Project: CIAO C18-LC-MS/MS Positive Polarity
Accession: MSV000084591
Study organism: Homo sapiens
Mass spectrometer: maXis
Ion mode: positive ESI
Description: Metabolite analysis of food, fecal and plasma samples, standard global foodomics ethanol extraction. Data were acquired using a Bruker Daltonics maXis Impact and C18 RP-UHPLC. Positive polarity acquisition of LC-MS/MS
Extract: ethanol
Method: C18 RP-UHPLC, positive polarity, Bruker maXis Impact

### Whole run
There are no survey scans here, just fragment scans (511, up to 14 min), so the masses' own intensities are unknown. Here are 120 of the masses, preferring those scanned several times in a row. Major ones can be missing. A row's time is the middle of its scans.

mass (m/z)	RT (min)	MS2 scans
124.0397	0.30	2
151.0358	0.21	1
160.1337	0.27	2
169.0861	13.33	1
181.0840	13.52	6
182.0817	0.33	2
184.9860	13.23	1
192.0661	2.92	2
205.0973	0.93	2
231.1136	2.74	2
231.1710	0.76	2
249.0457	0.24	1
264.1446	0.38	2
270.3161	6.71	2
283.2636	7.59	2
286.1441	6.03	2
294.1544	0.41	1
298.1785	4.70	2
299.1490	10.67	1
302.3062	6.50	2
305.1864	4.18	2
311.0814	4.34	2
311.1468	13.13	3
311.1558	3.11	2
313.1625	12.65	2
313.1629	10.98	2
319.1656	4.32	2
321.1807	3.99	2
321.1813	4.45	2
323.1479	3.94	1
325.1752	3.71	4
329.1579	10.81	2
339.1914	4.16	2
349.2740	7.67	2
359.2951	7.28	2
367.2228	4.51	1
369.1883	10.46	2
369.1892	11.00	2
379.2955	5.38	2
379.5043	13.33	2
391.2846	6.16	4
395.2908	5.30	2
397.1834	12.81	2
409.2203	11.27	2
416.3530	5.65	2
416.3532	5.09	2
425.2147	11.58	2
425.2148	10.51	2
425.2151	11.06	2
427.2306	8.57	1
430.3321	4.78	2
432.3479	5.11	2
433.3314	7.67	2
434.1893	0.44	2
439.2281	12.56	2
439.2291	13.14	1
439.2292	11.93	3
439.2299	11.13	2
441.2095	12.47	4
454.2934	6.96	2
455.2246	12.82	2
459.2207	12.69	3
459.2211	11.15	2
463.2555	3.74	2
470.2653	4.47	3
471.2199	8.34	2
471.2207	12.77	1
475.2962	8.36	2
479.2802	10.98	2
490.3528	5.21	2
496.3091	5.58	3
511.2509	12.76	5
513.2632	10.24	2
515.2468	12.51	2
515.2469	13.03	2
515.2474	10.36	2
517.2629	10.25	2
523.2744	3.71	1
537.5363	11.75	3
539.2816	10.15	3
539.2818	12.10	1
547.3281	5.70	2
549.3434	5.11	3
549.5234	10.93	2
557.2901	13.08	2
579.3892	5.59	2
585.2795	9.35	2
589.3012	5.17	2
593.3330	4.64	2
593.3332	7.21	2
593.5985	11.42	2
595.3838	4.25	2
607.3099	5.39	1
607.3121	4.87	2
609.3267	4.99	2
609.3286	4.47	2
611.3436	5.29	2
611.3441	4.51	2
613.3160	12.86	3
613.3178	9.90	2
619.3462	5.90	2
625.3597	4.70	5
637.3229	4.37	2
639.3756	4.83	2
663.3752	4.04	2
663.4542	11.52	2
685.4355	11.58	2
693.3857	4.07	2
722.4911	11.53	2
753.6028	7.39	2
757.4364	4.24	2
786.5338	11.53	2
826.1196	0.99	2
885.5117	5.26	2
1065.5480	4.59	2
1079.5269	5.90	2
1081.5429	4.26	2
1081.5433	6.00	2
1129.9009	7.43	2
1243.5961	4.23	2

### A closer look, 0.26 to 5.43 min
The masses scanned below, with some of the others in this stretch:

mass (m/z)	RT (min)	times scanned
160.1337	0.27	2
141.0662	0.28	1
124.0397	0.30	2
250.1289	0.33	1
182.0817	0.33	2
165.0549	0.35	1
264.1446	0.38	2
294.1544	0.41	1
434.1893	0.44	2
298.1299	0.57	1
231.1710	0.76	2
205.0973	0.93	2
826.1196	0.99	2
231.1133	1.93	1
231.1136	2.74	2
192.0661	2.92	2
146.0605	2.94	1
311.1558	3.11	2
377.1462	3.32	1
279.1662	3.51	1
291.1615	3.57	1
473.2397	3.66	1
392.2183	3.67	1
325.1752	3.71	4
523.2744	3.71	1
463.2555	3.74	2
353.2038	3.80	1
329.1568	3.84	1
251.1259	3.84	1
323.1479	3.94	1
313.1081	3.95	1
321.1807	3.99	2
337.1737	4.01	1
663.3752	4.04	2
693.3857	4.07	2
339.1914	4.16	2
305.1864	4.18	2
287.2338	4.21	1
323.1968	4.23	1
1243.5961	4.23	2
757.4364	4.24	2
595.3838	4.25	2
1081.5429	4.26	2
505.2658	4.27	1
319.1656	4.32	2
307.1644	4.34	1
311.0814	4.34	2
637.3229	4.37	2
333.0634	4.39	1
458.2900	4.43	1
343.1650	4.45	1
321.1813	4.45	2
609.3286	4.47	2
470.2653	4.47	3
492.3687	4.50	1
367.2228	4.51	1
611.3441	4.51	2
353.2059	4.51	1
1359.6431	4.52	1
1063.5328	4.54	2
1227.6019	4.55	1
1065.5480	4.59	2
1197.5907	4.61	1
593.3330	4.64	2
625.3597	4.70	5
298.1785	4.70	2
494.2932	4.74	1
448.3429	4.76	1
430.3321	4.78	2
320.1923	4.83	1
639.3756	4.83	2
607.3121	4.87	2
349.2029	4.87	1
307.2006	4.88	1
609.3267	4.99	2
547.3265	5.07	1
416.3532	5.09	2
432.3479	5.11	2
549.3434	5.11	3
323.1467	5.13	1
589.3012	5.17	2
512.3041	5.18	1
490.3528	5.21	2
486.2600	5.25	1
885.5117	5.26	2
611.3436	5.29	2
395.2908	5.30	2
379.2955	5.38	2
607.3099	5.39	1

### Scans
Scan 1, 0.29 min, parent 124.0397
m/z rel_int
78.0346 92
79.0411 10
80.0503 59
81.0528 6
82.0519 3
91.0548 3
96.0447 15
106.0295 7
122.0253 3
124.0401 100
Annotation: [M+H]+ of nicotinic acid (C6H5NO2); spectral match. C(=O)(O)c1cccnc1 The spectrum does not separate it from Isonicotinic acid (O=C(O)c1ccncc1).
Peaks:
124.0401 = C6H6NO2+ (precursor)
106.0295 = C6H4NO+ (H2O lost)
80.0503 = C5H6N+ (CO2 lost)
79.0411 = C5H5N+•
78.0346 = C5H4N+ (CH2O2 lost)

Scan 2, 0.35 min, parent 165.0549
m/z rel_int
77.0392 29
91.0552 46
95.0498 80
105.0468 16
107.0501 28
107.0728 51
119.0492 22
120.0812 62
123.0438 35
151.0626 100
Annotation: Neutral losses: CH2O2 to 119.0492, C2H2O3 to 91.0552. By mass alone: 107.0501 C7H7O+, 95.0498 C6H7O+, 91.0552 C7H7+, 77.0392 C6H5+. Formula: undetermined. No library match.

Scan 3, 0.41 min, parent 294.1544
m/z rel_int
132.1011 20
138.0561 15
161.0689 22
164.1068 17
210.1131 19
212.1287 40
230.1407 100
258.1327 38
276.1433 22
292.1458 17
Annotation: Composition C12H24NO7+; not identified further.

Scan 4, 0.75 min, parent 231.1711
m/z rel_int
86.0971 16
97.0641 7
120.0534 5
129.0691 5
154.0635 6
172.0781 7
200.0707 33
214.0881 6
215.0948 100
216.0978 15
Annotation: Composition C11H23N2O3+; not identified further. A better scan would help confirm this. Some main peaks are unassigned, so the spectrum may be mixed.

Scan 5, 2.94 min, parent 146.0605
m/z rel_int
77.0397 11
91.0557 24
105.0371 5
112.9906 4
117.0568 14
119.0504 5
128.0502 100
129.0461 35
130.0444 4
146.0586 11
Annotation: Composition C9H8NO+; not identified further. A better scan would help confirm this. (p = 0.90).
Peaks:
128.0502 = C9H6N+ (H2O lost)
119.0504 = C8H7O+ (HCN lost)
117.0568 = C8H7N+•
77.0397 = C6H5+ (C3H3NO lost)

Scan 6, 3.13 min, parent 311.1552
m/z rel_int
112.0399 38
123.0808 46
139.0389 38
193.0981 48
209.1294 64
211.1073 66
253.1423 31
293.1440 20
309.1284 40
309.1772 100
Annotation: Neutral losses: H2O to 293.1440. By mass alone: 112.0399 C5H6NO2+. Formula: undetermined. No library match.

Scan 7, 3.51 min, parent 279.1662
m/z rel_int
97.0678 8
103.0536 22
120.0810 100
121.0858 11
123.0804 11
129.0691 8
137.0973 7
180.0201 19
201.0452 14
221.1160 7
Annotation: Formula: undetermined. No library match.

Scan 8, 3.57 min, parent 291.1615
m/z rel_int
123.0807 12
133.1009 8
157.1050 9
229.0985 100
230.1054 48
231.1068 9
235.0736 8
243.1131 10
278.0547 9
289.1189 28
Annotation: By mass alone: 133.1009 C10H13+. Formula: undetermined. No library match.

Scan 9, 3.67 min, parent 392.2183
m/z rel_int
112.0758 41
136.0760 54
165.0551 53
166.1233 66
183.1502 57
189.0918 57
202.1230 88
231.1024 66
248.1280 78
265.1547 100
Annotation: C20H30N3O5+; most likely C20H29N3O5 as [M+H]+. No structure assigned. (p = 0.73).
Peaks:
265.1547 = C14H21N2O3+ (C6H9NO2 lost)
248.1280 = C14H18NO3+ (C6H12N2O2 lost)
231.1024 = C14H15O3+ (C6H15N3O2 lost)
202.1230 = C13H16NO+ (C7H14N2O4 lost)
189.0918 = C12H13O2+
183.1502 = C10H19N2O+
166.1233 = C10H16NO+
165.0551 = C9H9O3+
136.0760 = C8H10NO+
112.0758 = C6H10NO+

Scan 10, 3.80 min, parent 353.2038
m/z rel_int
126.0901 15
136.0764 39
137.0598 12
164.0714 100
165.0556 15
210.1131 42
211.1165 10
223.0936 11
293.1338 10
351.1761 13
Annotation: By mass alone: 136.0764 C8H10NO+. Formula candidates: C13H29N4O7+ 0.14. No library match.

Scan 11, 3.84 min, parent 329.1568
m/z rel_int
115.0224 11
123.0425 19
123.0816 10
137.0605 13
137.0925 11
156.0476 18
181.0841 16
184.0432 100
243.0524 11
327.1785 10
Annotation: Formula: undetermined. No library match.

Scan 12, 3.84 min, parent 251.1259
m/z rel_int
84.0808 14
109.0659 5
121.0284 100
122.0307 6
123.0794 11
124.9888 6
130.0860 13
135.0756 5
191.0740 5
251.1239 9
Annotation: By mass alone: 84.0808 C5H10N+. Formula: undetermined. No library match.

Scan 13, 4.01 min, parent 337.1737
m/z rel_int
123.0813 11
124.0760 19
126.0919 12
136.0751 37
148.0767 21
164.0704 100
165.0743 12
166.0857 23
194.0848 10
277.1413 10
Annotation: By mass alone: 126.0919 C7H12NO+, 124.0760 C7H10NO+. Formula candidates: C12H25N4O7+ 0.10. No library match.

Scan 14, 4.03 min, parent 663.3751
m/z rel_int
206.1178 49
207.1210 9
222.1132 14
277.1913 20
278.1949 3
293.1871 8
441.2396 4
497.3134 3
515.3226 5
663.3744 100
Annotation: C37H51N4O7+; most likely C37H50N4O7 as [M+H]+. No structure assigned. (p = 0.86). Class: Phenols.
Structure candidates for C37H50N4O7 [M+H]+, most likely first:
O=C(CCc1ccc(O)cc1)NCCCNCCCCN(CCCNC(=O)CCc1ccc(O)c(O)c1)C(=O)CCc1ccc(O)cc1 (in silico): 17%
not listed: 83%
Peaks:
663.3744 = C37H51N4O7+ (precursor)
515.3226 = C28H43N4O5+ (C9H8O2 lost)
497.3134 = C28H41N4O4+ (C9H10O3 lost)
441.2396 = C25H33N2O5+
293.1871 = C16H25N2O3+
277.1913 = C16H25N2O2+
222.1132 = C12H16NO3+
206.1178 = C12H16NO2+

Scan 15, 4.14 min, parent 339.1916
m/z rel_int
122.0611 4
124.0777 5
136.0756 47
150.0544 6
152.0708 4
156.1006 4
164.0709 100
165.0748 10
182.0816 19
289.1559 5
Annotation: Formula candidates: C17H27N2O5+ 0.43. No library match.

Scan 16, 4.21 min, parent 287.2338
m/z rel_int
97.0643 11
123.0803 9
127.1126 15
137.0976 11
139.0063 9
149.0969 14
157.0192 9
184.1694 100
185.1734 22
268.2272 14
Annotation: Tentatively carboxymethyl-dimethyl-[3-(octanoylamino)propyl]azanium, CCCCCCCC(=O)NCCC[N+](C)(C)CC(=O)[O-] (C15H30N2O3, [M+H]+). (p = 0.59).
Structure candidates for C15H30N2O3 [M+H]+, most likely first:
carboxymethyl-dimethyl-[3-(octanoylamino)propyl]azanium, CCCCCCCC(=O)NCCC[N+](C)(C)CC(=O)[O-]: 59%
not listed: 41%
Peaks:
184.1694 = C11H22NO+ (C4H9NO2 lost)
149.0969 = C10H13O+
127.1126 = C8H15O+ (C7H16N2O2 lost)
97.0643 = C6H9O+ (C9H22N2O2 lost)

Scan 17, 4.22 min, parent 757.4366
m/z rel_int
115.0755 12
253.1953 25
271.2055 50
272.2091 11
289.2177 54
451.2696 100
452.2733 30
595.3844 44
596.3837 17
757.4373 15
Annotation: Tentatively CC1CCC2(OC1)OC1CC3C4CC(OC5OC(CO)C(OC6OC(CO)C(O)C(O)C6O)C(O)C5O)C5CC(O)CCC5(C)C4CCC3(C)C1C2C or a related isomer (C39H64O14, [M+H]+). (p = 0.51).
Peaks:
757.4373 = C39H65O14+ (precursor)
595.3844 = C33H55O9+ (C6H10O5 lost)
451.2696 = C25H39O7+
289.2177 = C19H29O2+
271.2055 = C19H27O+
253.1953 = C19H25+
115.0755 = C6H11O2+

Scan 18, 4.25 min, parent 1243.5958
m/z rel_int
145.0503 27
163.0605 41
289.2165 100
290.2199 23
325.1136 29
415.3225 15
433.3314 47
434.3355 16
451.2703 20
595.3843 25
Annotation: Tentative composition C57H93O29+. (p = 0.88) Class: Steroids and steroid derivatives. The selected precursor is its M+2 isotope peak.

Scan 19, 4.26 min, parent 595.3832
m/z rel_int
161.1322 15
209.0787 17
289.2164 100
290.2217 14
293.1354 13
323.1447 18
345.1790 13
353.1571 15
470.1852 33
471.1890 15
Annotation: Composition C33H55O9+; not identified further. A better scan would help confirm this.

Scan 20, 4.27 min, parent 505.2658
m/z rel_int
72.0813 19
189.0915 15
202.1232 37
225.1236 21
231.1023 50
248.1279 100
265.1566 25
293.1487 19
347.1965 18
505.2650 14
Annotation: C25H37N4O7+; most likely C25H36N4O7 as [M+H]+. No structure assigned. (p = 0.88).
Structure candidates for C25H36N4O7 [M+H]+, most likely first:
CC(=O)NC(C)C(=O)NC1C(=O)NC(C(C)C)C(=O)NC(C(=O)O)Cc2ccc(cc2)OC1C(C)C (in silico): 11%
not listed: 89%
Peaks:
505.2650 = C25H37N4O7+ (precursor)
347.1965 = C19H27N2O4+ (C6H10N2O3 lost)
265.1566 = C14H21N2O3+
248.1279 = C14H18NO3+
231.1023 = C14H15O3+
225.1236 = C11H17N2O3+
202.1232 = C13H16NO+
189.0915 = C12H13O2+
72.0813 = C4H10N+

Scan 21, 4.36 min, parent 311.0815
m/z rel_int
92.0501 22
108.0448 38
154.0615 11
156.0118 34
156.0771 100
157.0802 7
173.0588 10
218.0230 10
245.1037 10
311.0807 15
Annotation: Likely Sulfadimethoxine, COc1cc(NS(=O)(=O)c2ccc(N)cc2)nc(OC)n1 (C12H14N4O4S, [M+H]+). (p = 0.79).
Structure candidates for C12H14N4O4S [M+H]+, most likely first:
Sulfadimethoxine, COc1cc(NS(=O)(=O)c2ccc(N)cc2)nc(OC)n1: 79%
sulphamoprine, COc1cc(OC)nc(NS(=O)(=O)c2ccc(N)cc2)n1: 9%
Sulfadoxine, COc1ncnc(NS(=O)(=O)c2ccc(N)cc2)c1OC: 5%
not listed: 7%
Peaks:
311.0807 = C12H15N4O4S+ (precursor)
245.1037 = C12H13N4O2+ (H2O2S lost)
218.0230 = C6H8N3O4S+ (piece *S(=O)(=O)Nc1cc(OC)nc(OC)n1)
156.0771 = C6H10N3O2+ (piece *Nc1cc(OC)nc(OC)n1)
156.0118 = C6H6NO2S+ (piece *S(=O)(=O)c1ccc(N)cc1)
154.0615 = C6H8N3O2+ (piece *Nc1cc(OC)nc(OC)n1)
108.0448 = C6H6NO+
92.0501 = C6H6N+ (piece *c1ccc(N)cc1)

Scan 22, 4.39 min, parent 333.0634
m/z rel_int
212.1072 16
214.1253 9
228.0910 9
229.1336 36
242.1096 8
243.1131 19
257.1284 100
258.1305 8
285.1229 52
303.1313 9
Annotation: Comes out with scan 21, and the two masses fit one molecule, C12H14N4O4S, as [M+H]+ there and [M+Na]+ here. So this ion is probably C12H14N4NaO4S+.

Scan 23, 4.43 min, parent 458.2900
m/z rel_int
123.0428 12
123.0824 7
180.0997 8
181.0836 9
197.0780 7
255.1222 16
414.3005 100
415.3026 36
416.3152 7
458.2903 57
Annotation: Tentative composition C27H40NO5+. A better scan would help confirm this. (p = 0.78).
Peaks:
458.2903 = C27H40NO5+ (precursor)
414.3005 = C26H40NO3+ (CO2 lost)

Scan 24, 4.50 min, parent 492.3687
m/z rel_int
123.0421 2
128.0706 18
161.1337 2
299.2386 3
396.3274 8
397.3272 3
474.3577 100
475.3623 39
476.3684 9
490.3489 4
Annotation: C29H50NO5+; most likely C29H49NO5 as [M+H]+. No structure assigned. (p = 0.89). Class: Steroids and steroid derivatives.
Peaks:
474.3577 = C29H48NO4+ (H2O lost)
396.3274 = C27H42NO+
128.0706 = C6H10NO2+

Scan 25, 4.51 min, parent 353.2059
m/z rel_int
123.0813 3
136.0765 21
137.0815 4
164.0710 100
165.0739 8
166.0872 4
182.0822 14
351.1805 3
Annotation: Tentative composition C18H29N2O5+. (p = 0.71).
Peaks:
182.0822 = C9H12NO3+ (C9H17NO2 lost)
166.0872 = C9H12NO2+ (C9H17NO3 lost)
164.0710 = C9H10NO2+ (C9H19NO3 lost)
136.0765 = C8H10NO+

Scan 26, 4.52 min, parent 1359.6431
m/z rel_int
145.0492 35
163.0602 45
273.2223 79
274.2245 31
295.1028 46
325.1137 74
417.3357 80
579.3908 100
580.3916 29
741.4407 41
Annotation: Formula: undetermined. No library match.

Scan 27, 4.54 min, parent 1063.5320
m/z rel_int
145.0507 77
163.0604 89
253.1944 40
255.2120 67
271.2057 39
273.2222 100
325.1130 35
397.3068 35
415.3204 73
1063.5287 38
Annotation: Tentatively CC(CCC1(O)OC2CC3C4CC=C5CC(OC6OC(CO)C(OC7OC(CO)C(O)C(O)C7OC7OC(CO)C(O)C(O)C7O)C(O)C6O)CCC5(C)C4CCC3(C)C2C1C)COC1OC(CO)C(O)C(O)C1O or a related isomer (C51H84O24, [M+H-H2O]+). (p = 0.51).
Peaks:
1063.5287 = C51H83O23+ (precursor)
415.3204 = C27H43O3+
325.1130 = C12H21O10+
273.2222 = C19H29O+
271.2057 = C19H27O+
255.2120 = C19H27+
253.1944 = C19H25+
163.0604 = C6H11O5+
145.0507 = C6H9O4+

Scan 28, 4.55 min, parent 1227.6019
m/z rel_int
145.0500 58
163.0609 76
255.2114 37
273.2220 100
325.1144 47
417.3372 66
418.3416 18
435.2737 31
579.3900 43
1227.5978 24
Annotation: Tentatively CC(CCC1(O)OC2CC3C4CCC5CC(OC6OC(CO)C(OC7OC(CO)C(O)C(OC8OC(CO)C(O)C(O)C8O)C7OC7OC(CO)C(O)C(O)C7O)C(O)C6O)CCC5(C)C4CCC3(C)C2C1C)COC1OC(CO)C(O)C(O)C1O or a related isomer (C57H96O29, [M+H-H2O]+). (p = 0.52).
Peaks:
1227.5978 = C57H95O28+ (precursor)
435.2737 = C25H39O6+
417.3372 = C27H45O3+
325.1144 = C12H21O10+
273.2220 = C19H29O+
255.2114 = C19H27+
163.0609 = C6H11O5+
145.0500 = C6H9O4+

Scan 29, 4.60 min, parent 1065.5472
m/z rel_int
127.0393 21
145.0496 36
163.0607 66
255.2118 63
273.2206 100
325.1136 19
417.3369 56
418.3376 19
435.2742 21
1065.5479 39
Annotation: Tentative composition C51H83O23+. The selected precursor is its M+2 isotope peak. (p = 0.85)

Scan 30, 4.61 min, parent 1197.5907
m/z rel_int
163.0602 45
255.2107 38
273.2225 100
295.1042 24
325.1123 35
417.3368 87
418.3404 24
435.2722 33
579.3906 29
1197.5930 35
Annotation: Tentatively CC1CCC2(OC1)OC1CC3C4CCC5CC(OC6OC(CO)C(OC7OC(CO)C(O)C(OC8OC(CO)C(O)C(OC9OCC(O)C(O)C9O)C8O)C7OC7OC(CO)C(O)C(O)C7O)C(O)C6O)CCC5(C)C4CCC3(C)C1C2C or a related isomer (C56H92O27, [M+H]+). (p = 0.52).
Peaks:
1197.5930 = C56H93O27+ (precursor)
417.3368 = C27H45O3+
325.1123 = C12H21O10+
295.1042 = C11H19O9+
273.2225 = C19H29O+
255.2107 = C19H27+
163.0602 = C6H11O5+

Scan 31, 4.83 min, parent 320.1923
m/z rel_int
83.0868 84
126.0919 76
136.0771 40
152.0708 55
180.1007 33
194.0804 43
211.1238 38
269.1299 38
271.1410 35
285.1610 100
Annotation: Formula: undetermined. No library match.

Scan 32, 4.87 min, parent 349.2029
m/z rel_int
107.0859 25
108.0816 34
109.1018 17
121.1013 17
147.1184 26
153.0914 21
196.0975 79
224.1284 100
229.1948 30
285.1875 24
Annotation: Neutral losses: CH2O2 + H2O to 285.1875. By mass alone: 121.1013 C9H13+, 109.1018 C8H13+, 108.0816 C7H10N+, 107.0859 C8H11+. Formula: undetermined. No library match.

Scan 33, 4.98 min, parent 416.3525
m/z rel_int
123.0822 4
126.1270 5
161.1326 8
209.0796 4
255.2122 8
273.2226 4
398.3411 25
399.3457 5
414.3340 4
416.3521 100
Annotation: Likely Tomatidine, CC1CCC2(NC1)OC1CC3C4CCC5CC(O)CCC5(C)C4CCC3(C)C1C2C (C27H45NO2, [M+H]+). A better scan would help confirm this. (p = 0.75).
Structure candidates for C27H45NO2 [M+H]+, most likely first:
Tomatidine, CC1CCC2(NC1)OC1CC3C4CCC5CC(O)CCC5(C)C4CCC3(C)C1C2C: 75%
not listed: 25%
Peaks:
416.3521 = C27H46NO2+ (precursor)
398.3411 = C27H44NO+ (H2O lost)
273.2226 = C19H29O+ (C8H17NO lost)
255.2122 = C19H27+ (C8H19NO2 lost)
161.1326 = C12H17+

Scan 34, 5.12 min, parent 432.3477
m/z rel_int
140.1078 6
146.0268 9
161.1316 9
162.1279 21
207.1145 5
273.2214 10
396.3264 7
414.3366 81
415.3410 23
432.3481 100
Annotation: C27H46NO3+; most likely C27H45NO3 as [M+H]+. No structure assigned. (p = 0.94). Class: Steroids and steroid derivatives.
Peaks:
432.3481 = C27H46NO3+ (precursor)
414.3366 = C27H44NO2+ (H2O lost)
396.3264 = C27H42NO+ (2 H2O lost)
273.2214 = C19H29O+ (C8H17NO2 lost)
162.1279 = C11H16N+
140.1078 = C8H14NO+

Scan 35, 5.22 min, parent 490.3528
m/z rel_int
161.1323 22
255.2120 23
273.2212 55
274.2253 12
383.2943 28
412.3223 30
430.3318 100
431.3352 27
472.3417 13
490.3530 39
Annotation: C29H48NO5+; most likely C29H47NO5 as [M+H]+. No structure assigned. (p = 0.94).
Structure candidates for C29H47NO5 [M+H]+, most likely first:
CC(=O)OC1CC(CO)CNC12OC1CC3C4CCC5CC(O)CCC5(C)C4CCC3(C)C1C2C (in silico): 15%
CC(=O)OC1CCC2(C)C(CCC3C2CCC2(C)C3CC3OC4(NCC(CO)CC4O)C(C)C32)C1 (in silico): 3%
not listed: 82%
Peaks:
490.3530 = C29H48NO5+ (precursor)
472.3417 = C29H46NO4+ (H2O lost)
430.3318 = C27H44NO3+ (C2H4O2 lost)
412.3223 = C27H42NO2+ (C2H6O3 lost)
383.2943 = C26H39O2+ (C3H9NO3 lost)
273.2212 = C19H29O+
255.2120 = C19H27+
161.1323 = C12H17+

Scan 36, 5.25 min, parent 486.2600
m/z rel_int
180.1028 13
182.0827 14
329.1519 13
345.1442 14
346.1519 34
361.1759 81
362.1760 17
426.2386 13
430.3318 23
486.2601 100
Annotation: C26H36N3O6+; most likely C26H35N3O6 as [M+H]+. No structure assigned. A better scan would help confirm this. (p = 0.71).
Peaks:
486.2601 = C26H36N3O6+ (precursor)
426.2386 = C24H32N3O4+ (C2H4O2 lost)
362.1760 = C23H24NO3+
361.1759 = C19H25N2O5+ (C7H11NO lost)
346.1519 = C18H22N2O5+•
345.1442 = C18H21N2O5+ (C8H15NO lost)
329.1519 = C18H21N2O4+ (C8H15NO2 lost)
180.1028 = C10H14NO2+

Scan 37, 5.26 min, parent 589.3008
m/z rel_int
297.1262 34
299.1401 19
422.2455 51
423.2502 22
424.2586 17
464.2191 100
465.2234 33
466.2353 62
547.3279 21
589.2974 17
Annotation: C33H41N4O6+; most likely C33H40N4O6 as [M+H]+. No structure assigned. (p = 0.91). Class: Tetrapyrroles and derivatives. A better scan would help confirm this.
Structure candidates for C33H40N4O6 [M+H]+, most likely first:
CC=C1C(=CC2=NC(=Cc3[nH]c(CC4NC(=O)C(CC)=C4C)c(C)c3CCC(=O)O)C(CCC(=O)O)=C2C)NC(=O)C1C (in silico): 13%
not listed: 87%
Peaks:
466.2353 = C26H32N3O5+ (C7H9NO lost)
464.2191 = C26H30N3O5+ (C7H11NO lost)
422.2455 = C25H32N3O3+ (C8H9NO3 lost)
299.1401 = C17H19N2O3+
297.1262 = C20H15N3+•

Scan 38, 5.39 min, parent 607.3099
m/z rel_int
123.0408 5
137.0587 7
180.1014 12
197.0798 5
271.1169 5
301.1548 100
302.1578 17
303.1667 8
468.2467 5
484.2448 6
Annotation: Tentative composition C33H43N4O7+. A better scan would help confirm this. (p = 0.62).
Peaks:
484.2448 = C26H34N3O6+ (C7H9NO lost)
303.1667 = C12H23N4O5+
301.1548 = C17H21N2O3+

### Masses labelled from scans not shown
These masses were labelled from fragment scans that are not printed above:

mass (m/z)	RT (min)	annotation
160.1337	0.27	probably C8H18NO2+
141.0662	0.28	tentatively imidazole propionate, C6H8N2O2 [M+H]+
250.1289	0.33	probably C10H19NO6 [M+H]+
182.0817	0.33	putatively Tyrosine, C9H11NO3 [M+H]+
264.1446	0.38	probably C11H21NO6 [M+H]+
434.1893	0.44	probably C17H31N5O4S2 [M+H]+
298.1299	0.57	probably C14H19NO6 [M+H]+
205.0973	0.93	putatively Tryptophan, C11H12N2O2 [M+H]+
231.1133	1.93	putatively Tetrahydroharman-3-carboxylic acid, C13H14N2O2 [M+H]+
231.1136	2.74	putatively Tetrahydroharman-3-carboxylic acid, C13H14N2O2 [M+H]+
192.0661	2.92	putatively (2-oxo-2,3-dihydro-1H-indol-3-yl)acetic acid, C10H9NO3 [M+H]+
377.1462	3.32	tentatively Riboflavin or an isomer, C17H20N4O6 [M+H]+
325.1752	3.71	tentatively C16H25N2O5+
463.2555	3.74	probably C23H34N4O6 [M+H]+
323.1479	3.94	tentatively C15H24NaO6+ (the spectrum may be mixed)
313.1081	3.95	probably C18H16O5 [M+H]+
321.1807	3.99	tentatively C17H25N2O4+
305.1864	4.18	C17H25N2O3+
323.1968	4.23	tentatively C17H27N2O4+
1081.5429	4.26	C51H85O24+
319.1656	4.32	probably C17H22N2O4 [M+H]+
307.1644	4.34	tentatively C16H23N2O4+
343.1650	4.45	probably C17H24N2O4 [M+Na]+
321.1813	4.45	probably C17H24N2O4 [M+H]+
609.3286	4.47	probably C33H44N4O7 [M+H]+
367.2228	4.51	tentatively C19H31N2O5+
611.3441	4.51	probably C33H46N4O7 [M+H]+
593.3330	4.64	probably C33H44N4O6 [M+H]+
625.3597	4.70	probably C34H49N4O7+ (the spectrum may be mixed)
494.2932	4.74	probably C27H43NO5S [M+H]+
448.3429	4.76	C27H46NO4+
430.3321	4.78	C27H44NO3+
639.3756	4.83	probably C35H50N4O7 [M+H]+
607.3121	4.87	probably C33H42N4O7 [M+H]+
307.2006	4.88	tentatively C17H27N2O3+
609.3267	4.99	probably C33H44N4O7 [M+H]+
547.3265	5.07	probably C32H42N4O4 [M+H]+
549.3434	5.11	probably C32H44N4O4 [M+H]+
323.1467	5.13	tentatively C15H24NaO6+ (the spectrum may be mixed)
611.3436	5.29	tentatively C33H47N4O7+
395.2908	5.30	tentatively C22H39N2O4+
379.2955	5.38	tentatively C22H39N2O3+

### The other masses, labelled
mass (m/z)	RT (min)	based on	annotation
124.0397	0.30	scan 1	putatively nicotinic acid or an isomer, C6H5NO2 [M+H]+
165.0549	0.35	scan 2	not assigned
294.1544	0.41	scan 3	probably C12H24NO7+
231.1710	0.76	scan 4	probably C11H23N2O3+ (the spectrum may be mixed)
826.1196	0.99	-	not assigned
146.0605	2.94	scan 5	probably C9H8NO+
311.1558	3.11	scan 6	not assigned
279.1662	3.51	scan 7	not assigned
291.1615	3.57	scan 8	not assigned
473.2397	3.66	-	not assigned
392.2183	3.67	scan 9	probably C20H29N3O5 [M+H]+
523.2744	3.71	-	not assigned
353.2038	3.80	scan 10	not assigned
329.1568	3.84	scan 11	not assigned
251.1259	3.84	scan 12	not assigned
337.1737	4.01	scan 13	not assigned
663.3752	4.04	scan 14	probably C37H50N4O7 [M+H]+
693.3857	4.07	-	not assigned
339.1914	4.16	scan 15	not assigned
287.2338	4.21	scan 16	tentatively carboxymethyl-dimethyl-[3-(octanoylamino)propyl]azanium, C15H30N2O3 [M+H]+, usually a lab contaminant
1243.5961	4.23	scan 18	perhaps an isotope peak of C57H93O29+
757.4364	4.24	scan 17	tentatively CC1CCC2(OC1)OC1CC3C4CC(OC5OC(CO)C(OC6OC(CO)C(O)C(O)C6O)C(O)C5O)C5CC(O)CCC5(C)C4CCC3(C)C1C2C or an isomer, C39H64O14 [M+H]+
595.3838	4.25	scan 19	probably C33H55O9+
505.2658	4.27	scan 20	probably C25H36N4O7 [M+H]+
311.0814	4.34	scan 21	likely Sulfadimethoxine, C12H14N4O4S [M+H]+, often an added standard
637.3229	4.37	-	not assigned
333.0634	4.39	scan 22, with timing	probably [M+Na]+ of the molecule that gives 311.0814 (likely Sulfadimethoxine), often an added standard
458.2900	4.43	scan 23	tentatively C27H40NO5+
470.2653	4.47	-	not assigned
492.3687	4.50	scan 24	probably C29H49NO5 [M+H]+
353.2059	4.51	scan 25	tentatively C18H29N2O5+
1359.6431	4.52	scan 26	not assigned
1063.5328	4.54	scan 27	tentatively CC(CCC1(O)OC2CC3C4CC=C5CC(OC6OC(CO)C(OC7OC(CO)C(O)C(O)C7OC7OC(CO)C(O)C(O)C7O)C(O)C6O)CCC5(C)C4CCC3(C)C2C1C)COC1OC(CO)C(O)C(O)C1O or an isomer, C51H84O24 [M+H-H2O]+
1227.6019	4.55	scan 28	tentatively CC(CCC1(O)OC2CC3C4CCC5CC(OC6OC(CO)C(OC7OC(CO)C(O)C(OC8OC(CO)C(O)C(O)C8O)C7OC7OC(CO)C(O)C(O)C7O)C(O)C6O)CCC5(C)C4CCC3(C)C2C1C)COC1OC(CO)C(O)C(O)C1O or an isomer, C57H96O29 [M+H-H2O]+
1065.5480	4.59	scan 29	perhaps an isotope peak of C51H83O23+
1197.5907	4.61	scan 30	tentatively CC1CCC2(OC1)OC1CC3C4CCC5CC(OC6OC(CO)C(OC7OC(CO)C(O)C(OC8OC(CO)C(O)C(OC9OCC(O)C(O)C9O)C8O)C7OC7OC(CO)C(O)C(O)C7O)C(O)C6O)CCC5(C)C4CCC3(C)C1C2C or an isomer, C56H92O27 [M+H]+
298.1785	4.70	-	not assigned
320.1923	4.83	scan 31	not assigned
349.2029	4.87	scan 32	not assigned
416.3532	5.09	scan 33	likely Tomatidine, C27H45NO2 [M+H]+
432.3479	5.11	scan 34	probably C27H45NO3 [M+H]+
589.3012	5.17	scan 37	probably C33H40N4O6 [M+H]+
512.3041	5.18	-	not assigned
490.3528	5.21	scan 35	probably C29H47NO5 [M+H]+
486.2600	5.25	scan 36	probably C26H35N3O6 [M+H]+
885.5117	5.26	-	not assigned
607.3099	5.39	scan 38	tentatively C33H43N4O7+

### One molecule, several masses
- At 4.34 min, 2 masses probably come from one molecule, likely Sulfadimethoxine (C12H14N4O4S), often an added standard: 311.0814 [M+H]+ and 333.0634 [M+Na]+.